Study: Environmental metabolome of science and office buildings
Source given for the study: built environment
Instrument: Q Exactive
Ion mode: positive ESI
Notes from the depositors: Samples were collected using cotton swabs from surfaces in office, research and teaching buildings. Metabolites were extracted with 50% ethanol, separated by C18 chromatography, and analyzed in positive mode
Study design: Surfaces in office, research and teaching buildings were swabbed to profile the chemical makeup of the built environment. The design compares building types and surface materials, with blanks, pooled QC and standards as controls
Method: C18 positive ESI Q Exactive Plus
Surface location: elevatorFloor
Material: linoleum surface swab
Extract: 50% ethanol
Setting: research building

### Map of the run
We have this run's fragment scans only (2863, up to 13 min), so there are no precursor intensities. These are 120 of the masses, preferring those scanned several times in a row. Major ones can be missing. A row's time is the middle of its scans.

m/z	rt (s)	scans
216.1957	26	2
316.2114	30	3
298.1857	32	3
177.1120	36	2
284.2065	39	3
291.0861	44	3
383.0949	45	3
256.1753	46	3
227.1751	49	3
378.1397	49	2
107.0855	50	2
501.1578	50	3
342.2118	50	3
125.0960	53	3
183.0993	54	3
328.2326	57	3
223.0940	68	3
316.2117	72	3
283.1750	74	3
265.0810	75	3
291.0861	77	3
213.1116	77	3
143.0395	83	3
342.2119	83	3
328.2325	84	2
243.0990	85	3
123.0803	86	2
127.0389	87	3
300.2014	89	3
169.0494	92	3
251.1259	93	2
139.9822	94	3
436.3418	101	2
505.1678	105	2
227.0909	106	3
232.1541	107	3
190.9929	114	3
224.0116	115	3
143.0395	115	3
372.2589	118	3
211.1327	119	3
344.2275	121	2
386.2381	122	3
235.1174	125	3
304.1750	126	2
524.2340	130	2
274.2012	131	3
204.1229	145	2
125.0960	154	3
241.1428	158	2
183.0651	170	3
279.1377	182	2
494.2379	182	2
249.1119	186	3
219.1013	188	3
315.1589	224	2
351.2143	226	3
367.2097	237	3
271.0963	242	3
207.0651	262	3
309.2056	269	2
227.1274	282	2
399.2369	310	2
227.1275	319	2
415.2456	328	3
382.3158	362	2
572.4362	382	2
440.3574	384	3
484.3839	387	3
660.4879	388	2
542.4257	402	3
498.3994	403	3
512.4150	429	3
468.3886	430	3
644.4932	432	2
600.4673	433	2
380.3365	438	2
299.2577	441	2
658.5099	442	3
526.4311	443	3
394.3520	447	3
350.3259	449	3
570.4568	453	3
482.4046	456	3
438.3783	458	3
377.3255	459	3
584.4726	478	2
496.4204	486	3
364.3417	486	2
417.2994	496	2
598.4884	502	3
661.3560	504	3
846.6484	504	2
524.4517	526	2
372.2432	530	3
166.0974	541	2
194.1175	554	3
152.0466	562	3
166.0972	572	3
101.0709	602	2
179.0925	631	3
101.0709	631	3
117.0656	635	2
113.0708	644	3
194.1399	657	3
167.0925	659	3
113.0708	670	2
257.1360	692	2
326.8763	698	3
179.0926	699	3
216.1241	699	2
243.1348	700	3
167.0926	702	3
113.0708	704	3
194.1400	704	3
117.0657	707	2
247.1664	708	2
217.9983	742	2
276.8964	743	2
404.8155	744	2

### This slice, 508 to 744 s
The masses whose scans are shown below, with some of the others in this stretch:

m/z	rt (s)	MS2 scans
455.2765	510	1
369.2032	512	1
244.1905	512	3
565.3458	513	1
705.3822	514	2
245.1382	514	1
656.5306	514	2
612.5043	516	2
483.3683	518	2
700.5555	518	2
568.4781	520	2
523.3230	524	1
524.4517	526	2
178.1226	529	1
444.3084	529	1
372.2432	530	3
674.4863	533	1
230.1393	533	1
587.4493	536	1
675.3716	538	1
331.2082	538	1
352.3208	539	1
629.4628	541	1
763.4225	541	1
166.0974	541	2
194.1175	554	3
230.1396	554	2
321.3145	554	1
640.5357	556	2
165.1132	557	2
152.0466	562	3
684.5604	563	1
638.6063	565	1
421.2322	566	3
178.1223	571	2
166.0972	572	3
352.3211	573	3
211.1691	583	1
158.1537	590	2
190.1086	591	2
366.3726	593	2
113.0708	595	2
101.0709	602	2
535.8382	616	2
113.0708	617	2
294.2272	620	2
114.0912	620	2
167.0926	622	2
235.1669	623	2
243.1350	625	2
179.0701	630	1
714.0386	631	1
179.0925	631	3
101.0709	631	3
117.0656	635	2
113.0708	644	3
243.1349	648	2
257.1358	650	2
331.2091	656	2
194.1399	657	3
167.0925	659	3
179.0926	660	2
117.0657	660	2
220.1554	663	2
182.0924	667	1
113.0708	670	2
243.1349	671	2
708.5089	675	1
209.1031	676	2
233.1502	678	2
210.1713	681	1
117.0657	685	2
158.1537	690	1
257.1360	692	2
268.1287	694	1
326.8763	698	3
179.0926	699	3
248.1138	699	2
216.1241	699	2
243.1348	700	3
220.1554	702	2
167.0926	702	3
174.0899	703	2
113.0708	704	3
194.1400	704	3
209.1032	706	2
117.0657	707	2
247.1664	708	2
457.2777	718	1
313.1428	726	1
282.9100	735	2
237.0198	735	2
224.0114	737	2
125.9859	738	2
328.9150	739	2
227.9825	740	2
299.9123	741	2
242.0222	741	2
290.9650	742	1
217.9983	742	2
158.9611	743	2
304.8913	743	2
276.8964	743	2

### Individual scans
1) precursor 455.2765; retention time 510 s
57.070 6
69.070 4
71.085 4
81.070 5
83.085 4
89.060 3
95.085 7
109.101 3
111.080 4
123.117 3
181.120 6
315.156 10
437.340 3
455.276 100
Ion C26H40NaO5+, likely [M+Na]+ of C26H40O5; structure open. Confidence 0.84.

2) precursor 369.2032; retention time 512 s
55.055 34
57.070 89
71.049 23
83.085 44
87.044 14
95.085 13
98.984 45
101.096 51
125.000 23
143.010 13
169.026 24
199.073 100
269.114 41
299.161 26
Fragments with one fitting formula: 101.096 C6H13O+, 83.085 C6H11+, 71.049 C4H7O+, 57.070 C4H9+, 55.055 C4H7+. Formula candidates: C16H34O7P+ 0.32; C21H30NaO4+ 0.11. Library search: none.

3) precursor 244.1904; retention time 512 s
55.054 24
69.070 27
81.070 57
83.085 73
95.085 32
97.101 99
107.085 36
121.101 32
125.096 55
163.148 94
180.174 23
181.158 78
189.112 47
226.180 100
Ion formula C13H26NO3+; adduct and structure open. Confidence 1.00.

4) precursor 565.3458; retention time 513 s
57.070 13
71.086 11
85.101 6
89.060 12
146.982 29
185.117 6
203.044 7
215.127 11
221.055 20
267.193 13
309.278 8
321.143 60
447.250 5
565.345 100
Fragments with one fitting formula: 89.060 C4H9O2+, 85.101 C6H13+, 71.086 C5H11+, 57.070 C4H9+. No formula scored well. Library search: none.

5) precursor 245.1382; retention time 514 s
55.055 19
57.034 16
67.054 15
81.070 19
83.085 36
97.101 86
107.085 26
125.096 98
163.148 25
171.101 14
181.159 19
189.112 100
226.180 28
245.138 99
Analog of Diethyl 2-methyl-3-oxosuccinate (CCOC(=O)C(=O)C(C)C(=O)OCC); mass difference +42.0470, +C3H6. (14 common, 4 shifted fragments) Ion C12H21O5+, neutral C12H20O5. The formula is firmer than the structure.

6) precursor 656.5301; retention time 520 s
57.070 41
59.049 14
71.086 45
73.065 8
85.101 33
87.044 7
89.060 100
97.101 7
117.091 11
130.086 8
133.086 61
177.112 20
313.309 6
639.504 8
Ion formula C34H74NO10+; adduct and structure open. Confidence 1.00. Likely class: Organooxygen compounds.

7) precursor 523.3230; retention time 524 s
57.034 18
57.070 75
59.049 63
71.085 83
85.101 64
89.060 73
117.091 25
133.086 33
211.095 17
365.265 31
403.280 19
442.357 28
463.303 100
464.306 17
Mass differences fit C2H4O2 to 463.303. Ion C27H48NaO8+, likely [M+Na]+ of C27H48O8; structure open. A better scan would help confirm this. Confidence 0.77.
Chance of each structure for C27H48O8 [M+Na]+: 2,3-diacetyloxypropyl 12-acetyloxyoctadecanoate, CCCCCCC(CCCCCCCCCCC(=O)OCC(COC(C)=O)OC(C)=O)OC(C)=O, p=0.08; CCCCCCCC(CCCCCCCCCC(=O)OCC(COC(C)=O)OC(C)=O)OC(C)=O, p=0.04; none of these, p=0.88

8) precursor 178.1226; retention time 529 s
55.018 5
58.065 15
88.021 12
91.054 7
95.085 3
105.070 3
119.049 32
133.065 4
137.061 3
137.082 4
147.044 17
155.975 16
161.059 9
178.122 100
Ion formula C11H16NO+; adduct and structure open. Confidence 0.94.
Chance of each structure for C11H16NO [M]+: trimethyl(phenacyl)azanium, C[N+](C)(C)CC(=O)c1ccccc1, p=0.29; (2-formylphenyl)methyl-trimethylazanium, C[N+](C)(C)Cc1ccccc1C=O, p=0.06; none of these, p=0.65

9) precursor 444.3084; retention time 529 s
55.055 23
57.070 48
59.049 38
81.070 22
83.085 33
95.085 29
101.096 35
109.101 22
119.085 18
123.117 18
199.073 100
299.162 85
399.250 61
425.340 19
Mass differences fit C2H7N to 399.250. Ion C20H47NO7P+, likely [M+NH4]+ of C20H43O7P; structure open. Confidence 0.81.

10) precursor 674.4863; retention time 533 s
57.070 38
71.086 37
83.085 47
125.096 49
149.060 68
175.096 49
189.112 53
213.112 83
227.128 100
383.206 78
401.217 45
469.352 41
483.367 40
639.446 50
Best ion formula, uncertain: C36H68NO10+.

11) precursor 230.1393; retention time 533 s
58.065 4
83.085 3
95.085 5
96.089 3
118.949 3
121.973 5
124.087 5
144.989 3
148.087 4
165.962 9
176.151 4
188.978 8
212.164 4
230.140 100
Best ion formula, uncertain: C12H16N5+. A better scan would help confirm this.

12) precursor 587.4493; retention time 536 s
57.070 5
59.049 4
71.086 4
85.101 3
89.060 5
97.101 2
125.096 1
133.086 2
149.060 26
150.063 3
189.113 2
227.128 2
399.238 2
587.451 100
Ion C31H64NaO8+, likely [M+Na]+ of C31H64O8; structure open. Confidence 0.86. Likely class: Organooxygen compounds. Another ion of the same compound would help confirm this.

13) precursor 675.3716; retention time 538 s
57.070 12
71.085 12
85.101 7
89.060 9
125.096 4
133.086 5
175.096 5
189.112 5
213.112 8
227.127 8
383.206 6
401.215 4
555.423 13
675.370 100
Fragments with one fitting formula: 133.086 C6H13O3+, 89.060 C4H9O2+, 85.101 C6H13+, 71.085 C5H11+, 57.070 C4H9+. No formula scored well. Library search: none.

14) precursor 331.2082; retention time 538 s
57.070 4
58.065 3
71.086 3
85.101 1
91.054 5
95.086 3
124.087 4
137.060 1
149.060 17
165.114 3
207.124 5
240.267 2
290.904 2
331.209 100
Best ion formula, uncertain: C13H27N6O4+. The call may need more than this one scan. Confidence 0.54.

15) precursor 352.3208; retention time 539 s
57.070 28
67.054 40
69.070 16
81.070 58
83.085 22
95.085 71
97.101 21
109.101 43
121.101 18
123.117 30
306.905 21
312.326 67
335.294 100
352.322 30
Ion formula C22H42NO2+; adduct and structure open. Confidence 0.98.

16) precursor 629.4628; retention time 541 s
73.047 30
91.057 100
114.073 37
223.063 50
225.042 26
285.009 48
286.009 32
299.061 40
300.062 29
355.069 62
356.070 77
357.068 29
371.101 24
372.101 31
Ion formula C35H65O9+; adduct and structure open. A better scan would help confirm this. Much of the strong signal is not assigned to this ion.

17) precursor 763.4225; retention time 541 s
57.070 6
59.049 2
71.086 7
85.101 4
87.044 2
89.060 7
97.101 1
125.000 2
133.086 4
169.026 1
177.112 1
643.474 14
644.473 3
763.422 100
Fragments with one fitting formula: 133.086 C6H13O3+, 89.060 C4H9O2+, 85.101 C6H13+, 71.086 C5H11+, 57.070 C4H9+. No formula scored well. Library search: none.

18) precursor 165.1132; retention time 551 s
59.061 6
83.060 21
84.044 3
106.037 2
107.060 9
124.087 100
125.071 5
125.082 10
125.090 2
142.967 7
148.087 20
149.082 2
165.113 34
Ion formula C8H13N4+; adduct and structure open. Confidence 1.00.

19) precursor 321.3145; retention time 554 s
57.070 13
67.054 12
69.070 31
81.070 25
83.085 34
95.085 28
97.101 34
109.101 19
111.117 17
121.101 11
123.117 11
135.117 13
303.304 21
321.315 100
Ion formula C22H41O+; adduct and structure open. Confidence 1.00. Likely class: Fatty Acyls.

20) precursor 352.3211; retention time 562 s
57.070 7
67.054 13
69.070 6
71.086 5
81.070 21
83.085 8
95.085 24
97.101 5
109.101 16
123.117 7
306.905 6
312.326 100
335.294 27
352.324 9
Ion formula C22H42NO2+; adduct and structure open. Confidence 0.98.

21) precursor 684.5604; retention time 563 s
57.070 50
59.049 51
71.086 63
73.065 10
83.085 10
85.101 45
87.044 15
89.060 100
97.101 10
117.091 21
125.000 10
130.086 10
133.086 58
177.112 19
Ion formula C36H78NO10+; adduct and structure open. Confidence 0.99. Likely class: Organooxygen compounds.

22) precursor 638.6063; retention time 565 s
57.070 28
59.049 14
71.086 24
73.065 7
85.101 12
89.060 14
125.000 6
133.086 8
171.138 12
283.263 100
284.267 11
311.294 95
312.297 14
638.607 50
Ion formula C40H80NO4+; adduct and structure open. Confidence 0.95.

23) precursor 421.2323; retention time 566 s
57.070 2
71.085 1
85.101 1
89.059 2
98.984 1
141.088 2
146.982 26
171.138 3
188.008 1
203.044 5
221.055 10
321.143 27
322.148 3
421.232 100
Ion C18H39NaO7P+, likely [M+Na]+ of C18H39O7P; structure open. Confidence 0.98. Likely class: Organic phosphoric acids and derivatives.
Chance of each structure for C18H39O7P [M+Na]+: Tri(butoxyethyl)phosphate, CCCCOCCOP(=O)(OCCOCCCC)OCCOCCCC, p=0.17; none of these, p=0.83

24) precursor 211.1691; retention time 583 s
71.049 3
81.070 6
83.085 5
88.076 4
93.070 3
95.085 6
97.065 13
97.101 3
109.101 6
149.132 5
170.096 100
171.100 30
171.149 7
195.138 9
Ion C13H23O2+, likely [M+H]+ of C13H22O2; structure open. Much of the strong signal is not assigned to this ion.

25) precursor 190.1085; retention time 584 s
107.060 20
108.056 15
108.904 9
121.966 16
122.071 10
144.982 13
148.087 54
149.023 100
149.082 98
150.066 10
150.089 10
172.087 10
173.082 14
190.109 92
Mass differences fit NH3 to 173.082. Ion formula C9H12N5+; adduct and structure open. Confidence 0.99.

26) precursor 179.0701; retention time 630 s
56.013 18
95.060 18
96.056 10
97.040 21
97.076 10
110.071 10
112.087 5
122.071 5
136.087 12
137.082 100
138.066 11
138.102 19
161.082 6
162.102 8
Best ion formula, uncertain: C10H11O3+. The call may need more than this one scan. Much of the strong signal is not assigned to this ion.

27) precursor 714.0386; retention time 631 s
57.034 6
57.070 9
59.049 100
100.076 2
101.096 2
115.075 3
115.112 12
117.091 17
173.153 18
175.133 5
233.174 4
Fragments with one fitting formula: 173.153 C10H21O2+, 117.091 C6H13O2+, 115.112 C7H15O+, 59.049 C3H7O+, 57.070 C4H9+. No formula scored well. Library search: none.

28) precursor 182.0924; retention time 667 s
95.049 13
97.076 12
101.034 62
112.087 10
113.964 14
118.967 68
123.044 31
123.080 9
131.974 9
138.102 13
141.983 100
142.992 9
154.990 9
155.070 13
Mass differences fit CO2 to 138.102. Fragments with one fitting formula: 155.070 C8H11O3+, 138.102 C7H12N3+, 123.044 C7H7O2+, 101.034 C3H5N2O2+, 95.049 C6H7O+. No formula scored well. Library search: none.

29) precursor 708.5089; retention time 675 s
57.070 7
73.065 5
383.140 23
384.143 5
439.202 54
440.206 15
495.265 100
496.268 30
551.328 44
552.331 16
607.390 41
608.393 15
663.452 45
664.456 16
Mass differences fit C2H7N to 663.452. Fragments with one fitting formula: 57.070 C4H9+. Formula candidates: C46H66N3O3+ 0.11. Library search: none.

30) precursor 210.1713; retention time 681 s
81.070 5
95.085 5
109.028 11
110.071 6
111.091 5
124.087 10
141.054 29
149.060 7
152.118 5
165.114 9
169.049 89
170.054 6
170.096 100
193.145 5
Fragments with one fitting formula: 165.114 C8H13N4+, 152.118 C8H14N3+, 124.087 C6H10N3+, 111.091 C6H11N2+, 110.071 C5H8N3+. No formula scored well. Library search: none.

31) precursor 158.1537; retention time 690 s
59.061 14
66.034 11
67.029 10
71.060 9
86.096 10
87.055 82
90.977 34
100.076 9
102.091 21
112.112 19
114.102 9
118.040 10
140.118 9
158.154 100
Mass differences fit C2H6O to 112.112, C4H8 to 102.091. Ion C9H20NO+, likely [M+H]+ of C9H19NO; structure open.

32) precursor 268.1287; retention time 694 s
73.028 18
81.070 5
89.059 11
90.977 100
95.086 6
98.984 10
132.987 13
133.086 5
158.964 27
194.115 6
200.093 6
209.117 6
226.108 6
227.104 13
Fragments with one fitting formula: 95.086 C7H11+, 89.059 C4H9O2+, 73.028 C3H5O2+. No formula scored well. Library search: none.

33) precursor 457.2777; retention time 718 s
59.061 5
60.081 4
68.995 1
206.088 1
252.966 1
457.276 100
Fragments with one fitting formula: 60.081 C3H10N+, 59.061 C2H7N2+. No formula scored well. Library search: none.

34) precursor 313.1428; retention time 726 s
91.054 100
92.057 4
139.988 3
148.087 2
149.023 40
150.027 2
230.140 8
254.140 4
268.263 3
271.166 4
[M+H]+ of C19H20O4; probably Benzyl butyl phthalate, CCCCOC(=O)c1ccccc1C(=O)OCc1ccccc1 or a near isomer. Confidence 0.78. Likely class: Benzene and substituted derivatives. A better scan would help confirm this.

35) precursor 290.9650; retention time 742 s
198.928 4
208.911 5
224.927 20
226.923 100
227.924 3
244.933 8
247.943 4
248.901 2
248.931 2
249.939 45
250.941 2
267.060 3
Likely inorganic or metal-containing ion. Confidence 0.80.

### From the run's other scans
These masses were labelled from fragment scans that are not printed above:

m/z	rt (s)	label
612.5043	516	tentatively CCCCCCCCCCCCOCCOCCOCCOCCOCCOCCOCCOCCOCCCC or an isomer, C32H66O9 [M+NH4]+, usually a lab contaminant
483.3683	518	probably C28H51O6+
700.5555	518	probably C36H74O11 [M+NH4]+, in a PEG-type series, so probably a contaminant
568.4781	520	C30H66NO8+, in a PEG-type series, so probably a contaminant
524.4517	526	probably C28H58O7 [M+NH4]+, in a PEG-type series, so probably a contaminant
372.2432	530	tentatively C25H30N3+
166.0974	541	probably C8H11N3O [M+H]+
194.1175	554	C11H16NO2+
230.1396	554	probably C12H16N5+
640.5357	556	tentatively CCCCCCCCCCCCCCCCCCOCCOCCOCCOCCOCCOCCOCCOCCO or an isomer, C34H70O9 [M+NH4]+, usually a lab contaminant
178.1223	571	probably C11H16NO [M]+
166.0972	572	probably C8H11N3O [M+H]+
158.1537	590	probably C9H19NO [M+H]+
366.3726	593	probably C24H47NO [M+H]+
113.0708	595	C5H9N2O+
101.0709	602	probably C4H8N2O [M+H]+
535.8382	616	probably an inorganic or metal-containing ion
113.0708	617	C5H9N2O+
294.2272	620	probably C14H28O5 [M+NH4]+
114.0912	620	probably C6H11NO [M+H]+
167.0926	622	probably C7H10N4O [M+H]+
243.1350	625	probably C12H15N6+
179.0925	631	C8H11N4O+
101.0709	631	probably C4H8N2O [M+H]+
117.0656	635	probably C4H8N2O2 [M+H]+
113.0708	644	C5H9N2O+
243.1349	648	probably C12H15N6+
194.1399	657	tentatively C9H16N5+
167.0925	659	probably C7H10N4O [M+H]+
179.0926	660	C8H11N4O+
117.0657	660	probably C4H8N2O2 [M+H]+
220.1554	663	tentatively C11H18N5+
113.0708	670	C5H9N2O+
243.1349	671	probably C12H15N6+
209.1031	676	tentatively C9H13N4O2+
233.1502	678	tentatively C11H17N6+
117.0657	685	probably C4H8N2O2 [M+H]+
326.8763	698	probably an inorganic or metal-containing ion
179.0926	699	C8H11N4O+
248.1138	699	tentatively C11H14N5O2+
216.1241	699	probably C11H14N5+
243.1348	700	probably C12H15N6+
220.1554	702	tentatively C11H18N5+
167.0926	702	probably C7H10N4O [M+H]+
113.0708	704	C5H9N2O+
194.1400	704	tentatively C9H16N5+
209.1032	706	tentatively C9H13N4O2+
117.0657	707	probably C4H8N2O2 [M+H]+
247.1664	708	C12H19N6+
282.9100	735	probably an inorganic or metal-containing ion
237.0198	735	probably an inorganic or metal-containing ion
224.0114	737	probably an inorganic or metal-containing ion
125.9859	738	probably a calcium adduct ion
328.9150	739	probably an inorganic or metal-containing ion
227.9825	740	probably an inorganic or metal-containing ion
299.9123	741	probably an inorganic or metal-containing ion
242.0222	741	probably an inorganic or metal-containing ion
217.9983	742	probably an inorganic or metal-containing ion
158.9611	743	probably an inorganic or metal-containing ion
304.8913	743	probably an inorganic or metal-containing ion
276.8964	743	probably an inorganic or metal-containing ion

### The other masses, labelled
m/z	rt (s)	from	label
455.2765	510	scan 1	probably C26H40O5 [M+Na]+
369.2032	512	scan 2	no label
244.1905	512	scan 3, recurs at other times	C13H26NO3+ (perhaps background, or a peak's tail)
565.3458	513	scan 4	no label
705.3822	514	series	likely a PEG-type polymer or detergent, in a series 44.026 Da apart in neutral mass
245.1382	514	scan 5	C12H21O5+
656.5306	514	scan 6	C34H74NO10+, in a PEG-type series, so probably a contaminant
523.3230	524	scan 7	probably C27H48O8 [M+Na]+
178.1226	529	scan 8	C11H16NO+
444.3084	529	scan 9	probably C20H43O7P [M+NH4]+
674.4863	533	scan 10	tentatively C36H68NO10+
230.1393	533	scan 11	tentatively C12H16N5+
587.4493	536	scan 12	probably C31H64O8 [M+Na]+
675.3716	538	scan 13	no label
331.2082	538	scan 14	tentatively C13H27N6O4+
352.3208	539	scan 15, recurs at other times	C22H42NO2+ (perhaps background, or a peak's tail)
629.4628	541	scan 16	probably C35H65O9+ (the spectrum may be mixed)
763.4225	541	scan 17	no label
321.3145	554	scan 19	C22H41O+
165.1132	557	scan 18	C8H13N4+
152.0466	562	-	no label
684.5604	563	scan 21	C36H78NO10+
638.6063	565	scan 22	C40H80NO4+
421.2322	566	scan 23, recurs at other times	probably C18H39O7P [M+Na]+ (perhaps background, or a peak's tail)
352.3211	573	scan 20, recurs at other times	C22H42NO2+ (perhaps background, or a peak's tail)
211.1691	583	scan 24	probably C13H22O2 [M+H]+ (the spectrum may be mixed)
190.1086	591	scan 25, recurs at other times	C9H12N5+ (perhaps background, or a peak's tail)
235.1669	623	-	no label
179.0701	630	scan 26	tentatively C10H11O3+ (the spectrum may be mixed)
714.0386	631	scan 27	no label
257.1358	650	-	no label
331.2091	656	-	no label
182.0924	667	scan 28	no label
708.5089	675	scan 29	no label
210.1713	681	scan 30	no label
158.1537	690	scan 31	probably C9H19NO [M+H]+
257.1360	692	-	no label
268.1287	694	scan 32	no label
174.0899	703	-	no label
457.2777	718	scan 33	no label
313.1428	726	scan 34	likely Benzyl butyl phthalate or an isomer, C19H20O4 [M+H]+, usually a lab contaminant
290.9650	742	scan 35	probably an inorganic or metal-containing ion